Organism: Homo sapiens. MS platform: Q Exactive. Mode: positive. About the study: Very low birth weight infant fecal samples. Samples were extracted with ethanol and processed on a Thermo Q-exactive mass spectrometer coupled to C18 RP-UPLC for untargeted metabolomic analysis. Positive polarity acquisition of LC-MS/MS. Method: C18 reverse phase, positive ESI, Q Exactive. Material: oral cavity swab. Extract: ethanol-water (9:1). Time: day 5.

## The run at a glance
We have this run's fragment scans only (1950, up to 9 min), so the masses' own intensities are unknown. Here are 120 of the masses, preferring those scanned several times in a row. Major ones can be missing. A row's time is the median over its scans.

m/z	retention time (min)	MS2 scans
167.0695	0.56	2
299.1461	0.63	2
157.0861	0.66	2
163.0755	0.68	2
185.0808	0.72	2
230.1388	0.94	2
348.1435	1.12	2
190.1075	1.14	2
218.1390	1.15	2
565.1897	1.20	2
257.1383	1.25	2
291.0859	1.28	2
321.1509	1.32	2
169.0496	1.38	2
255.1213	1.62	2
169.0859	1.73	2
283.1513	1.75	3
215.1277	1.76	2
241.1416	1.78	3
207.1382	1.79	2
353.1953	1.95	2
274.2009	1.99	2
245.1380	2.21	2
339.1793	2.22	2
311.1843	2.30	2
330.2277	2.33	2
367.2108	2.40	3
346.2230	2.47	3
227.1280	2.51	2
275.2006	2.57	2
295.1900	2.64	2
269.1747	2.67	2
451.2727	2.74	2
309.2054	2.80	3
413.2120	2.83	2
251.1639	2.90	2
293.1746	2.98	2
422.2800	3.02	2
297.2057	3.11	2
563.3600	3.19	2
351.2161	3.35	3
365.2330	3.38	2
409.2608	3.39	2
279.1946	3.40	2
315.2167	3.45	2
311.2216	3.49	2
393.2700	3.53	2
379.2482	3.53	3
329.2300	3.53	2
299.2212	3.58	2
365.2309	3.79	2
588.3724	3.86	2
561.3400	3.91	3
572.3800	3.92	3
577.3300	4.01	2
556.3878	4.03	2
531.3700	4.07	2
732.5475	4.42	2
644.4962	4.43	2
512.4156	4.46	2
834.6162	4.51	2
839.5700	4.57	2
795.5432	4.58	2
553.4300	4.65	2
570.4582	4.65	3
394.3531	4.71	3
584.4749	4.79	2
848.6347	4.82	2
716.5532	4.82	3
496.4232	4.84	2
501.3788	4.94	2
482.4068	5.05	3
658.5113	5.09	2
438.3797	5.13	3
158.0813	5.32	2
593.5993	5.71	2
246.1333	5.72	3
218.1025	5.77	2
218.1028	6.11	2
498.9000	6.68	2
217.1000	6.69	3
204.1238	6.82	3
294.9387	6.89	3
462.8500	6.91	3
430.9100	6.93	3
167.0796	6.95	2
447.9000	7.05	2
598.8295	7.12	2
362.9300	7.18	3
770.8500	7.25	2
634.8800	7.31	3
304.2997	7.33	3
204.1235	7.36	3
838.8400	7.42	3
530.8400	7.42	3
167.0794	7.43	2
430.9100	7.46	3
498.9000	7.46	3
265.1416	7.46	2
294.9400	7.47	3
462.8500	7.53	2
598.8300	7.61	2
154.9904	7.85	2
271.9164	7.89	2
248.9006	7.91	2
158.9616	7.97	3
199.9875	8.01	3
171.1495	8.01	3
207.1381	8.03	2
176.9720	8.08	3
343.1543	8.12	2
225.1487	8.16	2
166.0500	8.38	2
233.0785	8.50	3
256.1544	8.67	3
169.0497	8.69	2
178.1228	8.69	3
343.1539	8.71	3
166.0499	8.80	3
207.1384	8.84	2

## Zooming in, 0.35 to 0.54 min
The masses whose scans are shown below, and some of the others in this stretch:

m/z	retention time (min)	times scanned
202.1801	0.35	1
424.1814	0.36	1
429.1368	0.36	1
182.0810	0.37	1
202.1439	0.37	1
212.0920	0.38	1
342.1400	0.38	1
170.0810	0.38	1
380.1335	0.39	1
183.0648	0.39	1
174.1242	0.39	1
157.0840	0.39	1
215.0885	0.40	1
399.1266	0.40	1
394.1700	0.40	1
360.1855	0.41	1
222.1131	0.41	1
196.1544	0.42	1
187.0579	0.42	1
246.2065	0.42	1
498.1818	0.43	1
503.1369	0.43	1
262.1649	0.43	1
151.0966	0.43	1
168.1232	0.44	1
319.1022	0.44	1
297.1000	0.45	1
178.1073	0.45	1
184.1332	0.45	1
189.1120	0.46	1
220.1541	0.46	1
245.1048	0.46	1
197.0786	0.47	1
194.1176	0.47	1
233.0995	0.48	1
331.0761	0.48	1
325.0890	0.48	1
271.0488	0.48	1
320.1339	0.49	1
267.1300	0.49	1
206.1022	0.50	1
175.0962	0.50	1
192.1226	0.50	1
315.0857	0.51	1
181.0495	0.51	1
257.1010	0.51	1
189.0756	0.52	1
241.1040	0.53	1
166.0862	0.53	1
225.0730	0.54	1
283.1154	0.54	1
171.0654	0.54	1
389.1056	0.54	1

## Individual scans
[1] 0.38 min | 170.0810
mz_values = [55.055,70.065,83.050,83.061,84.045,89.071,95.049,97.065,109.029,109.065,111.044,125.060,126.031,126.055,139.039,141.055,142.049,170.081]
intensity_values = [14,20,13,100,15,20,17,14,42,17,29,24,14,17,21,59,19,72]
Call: Ion formula C8H12NO3+; adduct and structure open. (p = 1.00).
Fragment ions: 170.081 precursor | 142.049 C6H8NO3+ (loss of C2H4) | 141.055 C7H9O3+ (loss of CH3N) | 139.039 C7H7O3+ (loss of CH5N) | 126.055 C6H8NO2+ (loss of C2H4O) | 126.031 C6H6O3+• | 125.060 C7H9O2+ (loss of CH3NO) | 111.044 C6H7O2+ (loss of C2H5NO) | 109.065 C7H9O+ (loss of CH3NO2) | 109.029 C6H5O2+ (loss of C2H7NO) | 97.065 C6H9O+ (loss of C2H3NO2) | 95.049 C6H7O+ (loss of C2H5NO2) | 84.045 C4H6NO+ (loss of C4H6O2) | 83.050 C5H7O+ (loss of C3H5NO2) | 70.065 C4H8N+ (loss of C4H4O3) | 55.055 C4H7+ (loss of C4H5NO3)

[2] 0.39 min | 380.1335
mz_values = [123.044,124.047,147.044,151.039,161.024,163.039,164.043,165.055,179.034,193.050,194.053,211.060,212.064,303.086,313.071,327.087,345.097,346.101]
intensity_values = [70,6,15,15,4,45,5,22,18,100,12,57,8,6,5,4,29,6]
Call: C18H22NO8+; most likely C18H18O8 as [M+NH4]+. No structure assigned. (p = 1.00).
Ranked candidates for C18H18O8 [M+NH4]+: COC(=O)Cc1c(O)cc(O)c2c1OC(c1ccc(O)c(O)c1)C(O)C2 0.24 | none of these 0.76
Fragment ions: 345.097 C18H17O7+ (loss of H2O + NH3) | 327.087 C18H15O6+ (loss of 2 H2O + NH3) | 313.071 C17H13O6+ | 303.086 C16H15O6+ (loss of C2H7NO2) | 211.060 C10H11O5+ (loss of C8H11NO3) | 193.050 C10H9O4+ (loss of C8H13NO4) | 179.034 C9H7O4+ | 165.055 C9H9O3+ | 163.039 C9H7O3+ | 161.024 C9H5O3+ | 151.039 C8H7O3+ | 147.044 C9H7O2+ | 123.044 C7H7O2+

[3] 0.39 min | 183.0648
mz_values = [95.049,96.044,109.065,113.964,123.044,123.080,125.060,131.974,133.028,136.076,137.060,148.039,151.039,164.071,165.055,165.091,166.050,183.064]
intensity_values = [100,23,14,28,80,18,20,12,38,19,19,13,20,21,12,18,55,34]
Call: Ion formula C9H11O4+; adduct and structure open. This scan alone may not settle the call. (p = 0.96).
Ranked candidates for C9H10O4 [M+H]+: Syringaldehyde, COc1cc(C=O)cc(OC)c1O 0.23 | none of these 0.77
Fragment ions: 183.064 precursor | 165.055 C9H9O3+ (loss of H2O) | 151.039 C8H7O3+ (loss of CH4O) | 137.060 C8H9O2+ (loss of CH2O2) | 133.028 C8H5O2+ | 125.060 C7H9O2+ (loss of C2H2O2) | 123.044 C7H7O2+ (loss of C2H4O2) | 109.065 C7H9O+ (loss of C2H2O3) | 95.049 C6H7O+ (loss of C3H4O3)

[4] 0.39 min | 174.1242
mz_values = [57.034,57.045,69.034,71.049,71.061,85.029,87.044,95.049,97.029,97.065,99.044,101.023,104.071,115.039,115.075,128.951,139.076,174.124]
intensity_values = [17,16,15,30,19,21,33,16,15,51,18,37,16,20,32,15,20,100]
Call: C7H16N3O2+; most likely C7H15N3O2 as [M+H]+. No structure assigned. This scan alone may not settle the call. (p = 0.86).
Ranked candidates for C7H15N3O2 [M+H]+: CN=C(NC)NCCCC(=O)O (in silico) 0.18 | none of these 0.82
Fragment ions: 174.124 precursor | 115.075 C6H11O2+ (loss of CH5N3) | 104.071 C4H10NO2+ (loss of C3H6N2) | 99.044 C5H7O2+ (loss of C2H9N3) | 97.065 C6H9O+ (loss of CH7N3O) | 95.049 C6H7O+ | 87.044 C4H7O2+ (loss of C3H9N3) | 85.029 C4H5O2+ (loss of C3H11N3) | 71.061 C3H7N2+ (loss of C4H9NO2) | 71.049 C4H7O+ (loss of C3H9N3O) | 69.034 C4H5O+ (loss of C3H11N3O) | 57.045 C2H5N2+ (loss of C5H11NO2) | 57.034 C3H5O+ (loss of C4H11N3O)

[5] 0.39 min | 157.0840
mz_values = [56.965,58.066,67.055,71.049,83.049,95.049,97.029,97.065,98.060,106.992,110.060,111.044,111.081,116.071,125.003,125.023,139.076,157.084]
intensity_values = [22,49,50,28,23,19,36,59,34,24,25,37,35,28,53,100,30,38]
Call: By mass alone: 116.071 C5H10NO2+, 111.044 C6H7O2+, 110.060 C6H8NO+, 98.060 C5H8NO+, 97.029 C5H5O2+, 83.049 C5H7O+.

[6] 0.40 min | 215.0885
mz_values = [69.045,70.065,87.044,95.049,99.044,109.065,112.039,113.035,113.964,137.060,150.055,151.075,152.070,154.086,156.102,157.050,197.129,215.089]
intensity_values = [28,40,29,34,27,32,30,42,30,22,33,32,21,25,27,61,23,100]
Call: By mass alone: 87.044 C4H7O2+.

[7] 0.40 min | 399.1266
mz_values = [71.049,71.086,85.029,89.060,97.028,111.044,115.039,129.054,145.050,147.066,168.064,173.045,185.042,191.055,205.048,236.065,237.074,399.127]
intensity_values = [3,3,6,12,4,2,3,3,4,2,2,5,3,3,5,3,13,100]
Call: C16H24NaO10+; most likely C16H24O10 as [M+Na]+. No structure assigned. (p = 0.81).
Fragment ions: 399.127 precursor | 237.074 C10H14NaO5+ (loss of C6H10O5) | 236.065 C10H13NaO5+• | 205.048 C9H10NaO4+ (loss of C7H14O6) | 191.055 C7H11O6+ | 185.042 C6H10NaO5+ | 173.045 C7H9O5+ | 147.066 C6H11O4+ | 145.050 C6H9O4+ | 129.054 C6H9O3+ | 115.039 C5H7O3+ | 111.044 C6H7O2+ | 97.028 C5H5O2+ | 89.060 C4H9O2+ | 85.029 C4H5O2+ | 71.086 C5H11+ | 71.049 C4H7O+

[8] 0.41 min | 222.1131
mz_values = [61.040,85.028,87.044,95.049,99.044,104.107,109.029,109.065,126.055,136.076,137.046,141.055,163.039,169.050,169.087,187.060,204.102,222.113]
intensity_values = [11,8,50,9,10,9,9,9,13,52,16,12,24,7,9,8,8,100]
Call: C12H16NO3+; most likely C12H15NO3 as [M+H]+. No structure assigned. (p = 0.81).
Fragment ions: 222.113 precursor | 204.102 C12H14NO2+ (loss of H2O) | 169.087 C9H13O3+ (loss of C3H3N) | 163.039 C9H7O3+ (loss of C3H9N) | 141.055 C7H9O3+ (loss of C5H7N) | 136.076 C8H10NO+ (loss of C4H6O2) | 126.055 C6H8NO2+ (loss of C6H8O) | 109.065 C7H9O+ (loss of C5H7NO2) | 109.029 C6H5O2+ (loss of C6H11NO) | 99.044 C5H7O2+ (loss of C7H9NO) | 95.049 C6H7O+ (loss of C6H9NO2) | 87.044 C4H7O2+ (loss of C8H9NO) | 85.028 C4H5O2+ (loss of C8H11NO)

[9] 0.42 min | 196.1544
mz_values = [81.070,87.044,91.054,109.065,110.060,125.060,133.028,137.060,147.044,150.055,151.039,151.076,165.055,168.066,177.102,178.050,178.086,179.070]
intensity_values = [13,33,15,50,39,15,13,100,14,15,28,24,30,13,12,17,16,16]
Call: Ion formula C8H22NO4+; adduct and structure open. This scan alone may not settle the call. Some main peaks are unassigned, so the spectrum may be mixed.

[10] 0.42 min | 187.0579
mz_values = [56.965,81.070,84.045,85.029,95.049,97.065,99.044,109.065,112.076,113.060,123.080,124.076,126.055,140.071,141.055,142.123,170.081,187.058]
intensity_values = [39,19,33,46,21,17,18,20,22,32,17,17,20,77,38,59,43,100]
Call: By mass alone: 84.045 C4H6NO+.

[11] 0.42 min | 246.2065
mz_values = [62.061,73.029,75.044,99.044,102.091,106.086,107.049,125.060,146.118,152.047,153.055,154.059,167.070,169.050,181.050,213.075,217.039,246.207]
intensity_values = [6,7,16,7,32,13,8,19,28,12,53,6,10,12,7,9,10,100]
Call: Tentative composition C13H28NO3+. (p = 0.59).
Fragment ions: 246.207 precursor | 125.060 C7H9O2+ | 107.049 C7H7O+ | 99.044 C5H7O2+ | 75.044 C3H7O2+ (loss of C10H21NO) | 73.029 C3H5O2+ (loss of C10H23NO)

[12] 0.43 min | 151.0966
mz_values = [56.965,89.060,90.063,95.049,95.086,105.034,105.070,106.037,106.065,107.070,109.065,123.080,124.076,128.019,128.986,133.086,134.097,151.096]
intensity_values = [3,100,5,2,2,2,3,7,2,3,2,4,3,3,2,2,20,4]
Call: C6H15O4+; most likely C6H14O4 as [M+H]+. No structure assigned. This scan alone may not settle the call. (p = 0.84).
Ranked candidates for C6H14O4 [M+H]+: Triethylene glycol, OCCOCCOCCO 0.44 | none of these 0.56
Fragment ions: 151.096 precursor | 89.060 C4H9O2+ (loss of C2H6O2)

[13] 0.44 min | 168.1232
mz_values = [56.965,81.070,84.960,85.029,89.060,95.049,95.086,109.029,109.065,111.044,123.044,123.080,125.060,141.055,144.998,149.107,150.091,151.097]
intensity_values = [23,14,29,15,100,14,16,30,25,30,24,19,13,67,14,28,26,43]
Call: Comes out with scan 12, and together they fit one molecule, C6H14O4, as [M+H]+ there and [M+NH4]+ here. [M+NH4]+ of C6H14O4; best candidate, uncertain: Triethylene glycol, OCCOCCOCCO. Some main peaks are unassigned, so the spectrum may be mixed.

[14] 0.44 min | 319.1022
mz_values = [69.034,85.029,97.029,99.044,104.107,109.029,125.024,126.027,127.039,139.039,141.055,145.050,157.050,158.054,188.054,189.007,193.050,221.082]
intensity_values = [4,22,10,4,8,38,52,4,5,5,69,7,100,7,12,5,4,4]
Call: Losses from the precursor: C6H10O5 to 157.050. By mass alone: 157.050 C7H9O4+, 141.055 C7H9O3+, 139.039 C7H7O3+, 125.024 C6H5O3+, 109.029 C6H5O2+, 104.107 C5H14NO+, 97.029 C5H5O2+, 85.029 C4H5O2+. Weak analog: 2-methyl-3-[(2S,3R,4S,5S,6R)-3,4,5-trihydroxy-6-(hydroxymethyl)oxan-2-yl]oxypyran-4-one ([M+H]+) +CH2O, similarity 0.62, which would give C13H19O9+.

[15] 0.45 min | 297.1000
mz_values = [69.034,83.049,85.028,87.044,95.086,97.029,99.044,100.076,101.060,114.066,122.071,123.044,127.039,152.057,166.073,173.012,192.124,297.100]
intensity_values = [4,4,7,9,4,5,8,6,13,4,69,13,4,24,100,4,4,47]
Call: By mass alone: 123.044 C7H7O2+, 122.071 C6H8N3+, 101.060 C5H9O2+, 100.076 C5H10NO+, 99.044 C5H7O2+, 97.029 C5H5O2+, 87.044 C4H7O2+, 85.028 C4H5O2+.

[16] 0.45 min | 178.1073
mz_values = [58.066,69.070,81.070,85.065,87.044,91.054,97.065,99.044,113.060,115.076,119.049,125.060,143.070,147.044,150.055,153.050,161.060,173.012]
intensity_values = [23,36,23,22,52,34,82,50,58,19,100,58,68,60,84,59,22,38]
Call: Ion formula C7H16NO4+; adduct and structure open. (p = 0.93).
Fragment ions: 143.070 C7H11O3+ (loss of H2O + NH3) | 125.060 C7H9O2+ (loss of 2 H2O + NH3) | 115.076 C6H11O2+ (loss of CH5NO2) | 113.060 C6H9O2+ | 99.044 C5H7O2+ | 97.065 C6H9O+ | 87.044 C4H7O2+ (loss of C3H9NO2) | 85.065 C5H9O+ (loss of C2H7NO3) | 81.070 C6H9+ | 69.070 C5H9+ (loss of C2H7NO4)

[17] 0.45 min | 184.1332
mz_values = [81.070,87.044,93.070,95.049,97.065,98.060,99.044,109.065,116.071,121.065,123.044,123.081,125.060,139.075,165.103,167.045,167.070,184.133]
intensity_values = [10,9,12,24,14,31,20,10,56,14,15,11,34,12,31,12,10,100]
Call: C10H18NO2+; most likely C10H17NO2 as [M+H]+. No structure assigned. (p = 0.88).
Fragment ions: 184.133 precursor | 139.075 C8H11O2+ (loss of C2H7N) | 125.060 C7H9O2+ (loss of C3H9N) | 121.065 C8H9O+ | 116.071 C5H10NO2+ (loss of C5H8) | 109.065 C7H9O+ (loss of C3H9NO) | 99.044 C5H7O2+ (loss of C5H11N) | 98.060 C5H8NO+ (loss of C5H10O) | 97.065 C6H9O+ (loss of C4H9NO) | 95.049 C6H7O+ (loss of C4H11NO) | 93.070 C7H9+ (loss of C3H9NO2) | 87.044 C4H7O2+ (loss of C6H11N) | 81.070 C6H9+ (loss of C4H9NO2)

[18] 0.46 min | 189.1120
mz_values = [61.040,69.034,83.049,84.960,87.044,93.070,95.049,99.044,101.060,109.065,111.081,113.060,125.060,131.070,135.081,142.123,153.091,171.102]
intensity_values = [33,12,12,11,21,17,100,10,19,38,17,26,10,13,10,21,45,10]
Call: C9H17O4+; most likely C9H16O4 as [M+H]+. No structure assigned. (p = 0.79).
Fragment ions: 171.102 C9H15O3+ (loss of H2O) | 153.091 C9H13O2+ (loss of 2 H2O) | 135.081 C9H11O+ (loss of 3 H2O) | 131.070 C6H11O3+ (loss of C3H6O) | 125.060 C7H9O2+ | 113.060 C6H9O2+ (loss of C3H8O2) | 111.081 C7H11O+ (loss of C2H6O3) | 109.065 C7H9O+ | 101.060 C5H9O2+ (loss of C4H8O2) | 99.044 C5H7O2+ (loss of C4H10O2) | 95.049 C6H7O+ | 93.070 C7H9+ | 87.044 C4H7O2+ (loss of C5H10O2) | 83.049 C5H7O+ (loss of C4H10O3) | 69.034 C4H5O+ (loss of C5H12O3)

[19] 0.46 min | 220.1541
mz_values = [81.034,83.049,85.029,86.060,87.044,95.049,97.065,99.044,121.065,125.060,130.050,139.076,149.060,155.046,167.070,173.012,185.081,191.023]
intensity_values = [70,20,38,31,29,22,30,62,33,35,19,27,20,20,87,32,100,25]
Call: Tentative composition C10H22NO4+. This scan alone may not settle the call. (p = 0.87).
Fragment ions: 139.076 C8H11O2+ | 125.060 C7H9O2+ | 121.065 C8H9O+ | 99.044 C5H7O2+ | 97.065 C6H9O+ | 95.049 C6H7O+ | 87.044 C4H7O2+ (loss of C6H15NO2) | 85.029 C4H5O2+ | 83.049 C5H7O+ | 81.034 C5H5O+

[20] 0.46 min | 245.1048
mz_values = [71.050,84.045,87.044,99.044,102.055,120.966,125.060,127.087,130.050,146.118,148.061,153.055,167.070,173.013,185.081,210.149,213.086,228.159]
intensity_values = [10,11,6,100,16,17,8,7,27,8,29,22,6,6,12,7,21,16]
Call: By mass alone: 127.087 C6H11N2O+, 125.060 C7H9O2+, 102.055 C4H8NO2+, 99.044 C5H7O2+, 87.044 C4H7O2+, 84.045 C4H6NO+, 71.050 C4H7O+.

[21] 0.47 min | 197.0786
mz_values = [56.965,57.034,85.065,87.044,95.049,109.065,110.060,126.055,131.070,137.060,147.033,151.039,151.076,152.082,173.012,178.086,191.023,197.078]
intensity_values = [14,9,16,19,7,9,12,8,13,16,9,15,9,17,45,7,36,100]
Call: Tentative composition C8H14NaO4+. This scan alone may not settle the call.

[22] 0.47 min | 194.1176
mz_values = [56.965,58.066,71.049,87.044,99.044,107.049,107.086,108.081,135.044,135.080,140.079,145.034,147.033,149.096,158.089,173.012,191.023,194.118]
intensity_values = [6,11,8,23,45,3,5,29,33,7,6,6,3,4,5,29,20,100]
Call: Ion formula C11H16NO2+; adduct and structure open. (p = 0.99).
Fragment ions: 194.118 precursor | 149.096 C10H13O+ (loss of CH3NO) | 135.080 C9H11O+ (loss of C2H5NO) | 135.044 C8H7O2+ (loss of C3H9N) | 108.081 C7H10N+ (loss of C4H6O2) | 107.086 C8H11+ (loss of C3H5NO2) | 107.049 C7H7O+ (loss of C4H9NO) | 99.044 C5H7O2+ (loss of C6H9N) | 87.044 C4H7O2+ (loss of C7H9N) | 71.049 C4H7O+ (loss of C7H9NO) | 58.066 C3H8N+ (loss of C8H8O2)

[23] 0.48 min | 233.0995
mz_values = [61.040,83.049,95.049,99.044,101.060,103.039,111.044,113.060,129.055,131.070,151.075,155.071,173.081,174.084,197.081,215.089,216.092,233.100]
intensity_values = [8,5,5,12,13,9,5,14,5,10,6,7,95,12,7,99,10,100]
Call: Tentative composition C8H18NaO6+. (p = 0.56).
Fragment ions: 233.100 precursor | 215.089 C8H16NaO5+ (loss of H2O) | 173.081 C8H13O4+ | 155.071 C8H11O3+ | 131.070 C6H11O3+ | 129.055 C6H9O3+ | 113.060 C6H9O2+ | 111.044 C6H7O2+ | 103.039 C4H7O3+ | 101.060 C5H9O2+ | 99.044 C5H7O2+ | 95.049 C6H7O+ | 83.049 C5H7O+

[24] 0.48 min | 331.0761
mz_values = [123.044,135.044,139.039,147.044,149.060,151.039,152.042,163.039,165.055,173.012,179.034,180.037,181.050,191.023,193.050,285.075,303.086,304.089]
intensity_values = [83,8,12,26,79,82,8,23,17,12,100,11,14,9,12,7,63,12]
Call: By mass alone: 139.039 C7H7O3+, 123.044 C7H7O2+. Ranked ion formulas (unconfirmed): C12H15N2O9+, score 0.12.

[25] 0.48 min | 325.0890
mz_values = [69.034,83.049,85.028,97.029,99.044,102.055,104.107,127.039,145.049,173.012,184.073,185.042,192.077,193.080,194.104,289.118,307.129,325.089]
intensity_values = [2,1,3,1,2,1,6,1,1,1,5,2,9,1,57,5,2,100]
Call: Tentative composition C13H18NaO8+.

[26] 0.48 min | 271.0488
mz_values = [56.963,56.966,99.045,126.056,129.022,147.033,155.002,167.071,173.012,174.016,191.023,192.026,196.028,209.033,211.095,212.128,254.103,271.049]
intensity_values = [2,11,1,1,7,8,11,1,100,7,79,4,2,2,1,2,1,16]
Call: Likely metal adduct ion. (p = 0.67)

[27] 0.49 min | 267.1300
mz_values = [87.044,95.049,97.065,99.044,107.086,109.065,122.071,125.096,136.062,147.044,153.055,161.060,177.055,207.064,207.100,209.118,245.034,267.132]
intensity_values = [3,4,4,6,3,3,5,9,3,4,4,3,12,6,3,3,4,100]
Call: Tentative composition C11H20N2NaO4+. Another ion of the same compound would help confirm this. (p = 0.72).
Fragment ions: 267.132 precursor | 207.100 C10H16NaO3+ (loss of CH4N2O) | 161.060 C10H9O2+ | 153.055 C8H9O3+ | 147.044 C9H7O2+ | 109.065 C7H9O+ (loss of C4H11N2NaO3) | 107.086 C8H11+ (loss of C3H9N2NaO4) | 99.044 C5H7O2+ (loss of C6H13N2NaO2) | 97.065 C6H9O+ (loss of C5H11N2NaO3) | 95.049 C6H7O+ (loss of C5H13N2NaO3) | 87.044 C4H7O2+ (loss of C7H13N2NaO2)

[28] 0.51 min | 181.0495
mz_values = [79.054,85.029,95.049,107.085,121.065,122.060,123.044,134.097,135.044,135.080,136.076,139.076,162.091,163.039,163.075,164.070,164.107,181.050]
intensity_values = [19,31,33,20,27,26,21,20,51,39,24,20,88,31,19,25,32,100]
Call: C9H9O4+; most likely C9H8O4 as [M+H]+. No structure assigned.

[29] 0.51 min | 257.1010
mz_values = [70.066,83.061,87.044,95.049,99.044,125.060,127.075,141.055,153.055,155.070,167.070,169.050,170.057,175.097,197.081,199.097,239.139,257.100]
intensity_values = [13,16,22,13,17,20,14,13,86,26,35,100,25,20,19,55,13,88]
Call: Losses from the precursor: C2H4O2 to 197.081, C5H8O4 to 125.060, C6H10O5 to 95.049. By mass alone: 153.055 C8H9O3+, 141.055 C7H9O3+, 127.075 C7H11O2+, 125.060 C7H9O2+, 99.044 C5H7O2+, 95.049 C6H7O+, 87.044 C4H7O2+, 83.061 C4H7N2+, 70.066 C4H8N+.

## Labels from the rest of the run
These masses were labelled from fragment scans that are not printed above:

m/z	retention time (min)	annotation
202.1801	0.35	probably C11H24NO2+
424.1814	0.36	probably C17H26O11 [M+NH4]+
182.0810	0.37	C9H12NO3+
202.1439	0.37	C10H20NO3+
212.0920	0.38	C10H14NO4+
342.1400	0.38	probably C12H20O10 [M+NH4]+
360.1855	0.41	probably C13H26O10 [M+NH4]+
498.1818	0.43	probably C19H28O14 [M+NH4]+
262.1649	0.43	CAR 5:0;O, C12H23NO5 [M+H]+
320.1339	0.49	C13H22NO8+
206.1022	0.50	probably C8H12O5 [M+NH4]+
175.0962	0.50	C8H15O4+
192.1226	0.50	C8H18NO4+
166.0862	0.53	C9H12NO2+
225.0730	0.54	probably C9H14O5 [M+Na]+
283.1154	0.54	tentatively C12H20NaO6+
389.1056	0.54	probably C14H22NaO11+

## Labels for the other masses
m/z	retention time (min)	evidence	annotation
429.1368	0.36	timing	probably [M+Na]+ of the molecule that gives 424.1814 (C17H26O11)
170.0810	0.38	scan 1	C8H12NO3+
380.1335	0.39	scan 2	probably C18H18O8 [M+NH4]+
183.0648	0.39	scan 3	probably C9H11O4+
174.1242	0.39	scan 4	probably C7H15N3O2 [M+H]+
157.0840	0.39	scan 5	unknown
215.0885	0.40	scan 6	unknown
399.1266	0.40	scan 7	probably C16H24O10 [M+Na]+
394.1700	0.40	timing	probably [M+NH4]+ of the molecule that gives 399.1266 (C16H24O10)
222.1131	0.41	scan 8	probably C12H15NO3 [M+H]+
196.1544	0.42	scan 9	probably C8H22NO4+ (the spectrum may be mixed)
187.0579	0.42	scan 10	unknown
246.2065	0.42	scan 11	tentatively C13H28NO3+
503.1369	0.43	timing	probably [M+Na]+ of the molecule that gives 498.1818 (C19H28O14)
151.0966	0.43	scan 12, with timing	probably [M+H]+ of the molecule that gives 168.1232 (tentatively Triethylene glycol), usually a lab contaminant
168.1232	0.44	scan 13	tentatively Triethylene glycol, C6H14O4 [M+NH4]+ (the spectrum may be mixed), usually a lab contaminant
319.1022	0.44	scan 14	unknown
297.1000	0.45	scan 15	unknown
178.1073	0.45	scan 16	C7H16NO4+
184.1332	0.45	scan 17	probably C10H17NO2 [M+H]+
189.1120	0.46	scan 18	probably C9H16O4 [M+H]+
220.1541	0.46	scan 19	tentatively C10H22NO4+
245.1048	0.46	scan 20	unknown
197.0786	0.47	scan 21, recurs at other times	tentatively C8H14NaO4+ (perhaps background, or a peak's tail)
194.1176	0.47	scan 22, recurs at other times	C11H16NO2+ (perhaps background, or a peak's tail)
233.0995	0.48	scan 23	tentatively C8H18NaO6+
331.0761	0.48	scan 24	unknown
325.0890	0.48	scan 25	tentatively C13H18NaO8+
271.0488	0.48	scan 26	probably a metal adduct ion
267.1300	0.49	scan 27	tentatively C11H20N2NaO4+
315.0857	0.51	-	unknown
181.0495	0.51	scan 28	probably C9H8O4 [M+H]+
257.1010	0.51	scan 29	unknown
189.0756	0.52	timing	probably [M+H]+ of the molecule that gives 206.1022 (C8H12O5)
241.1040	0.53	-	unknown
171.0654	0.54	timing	probably [M+H-H2O]+ of the molecule that gives 206.1022 (C8H12O5)

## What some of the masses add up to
- At 0.36 min, 2 masses probably come from one molecule, C17H26O11: 424.1814 [M+NH4]+ and 429.1368 [M+Na]+.
- At 0.40 min, 2 masses probably come from one molecule, C16H24O10: 399.1266 [M+Na]+ and 394.1700 [M+NH4]+.
- At 0.43 min, 2 masses probably come from one molecule, C19H28O14: 498.1818 [M+NH4]+ and 503.1369 [M+Na]+.
- At 0.44 min, 2 masses probably come from one molecule, tentatively Triethylene glycol (C6H14O4), usually a lab contaminant: 168.1232 [M+NH4]+ and 151.0966 [M+H]+.
- At 0.50 min, 3 masses probably come from one molecule, C8H12O5: 206.1022 [M+NH4]+, 189.0756 [M+H]+ and 171.0654 [M+H-H2O]+.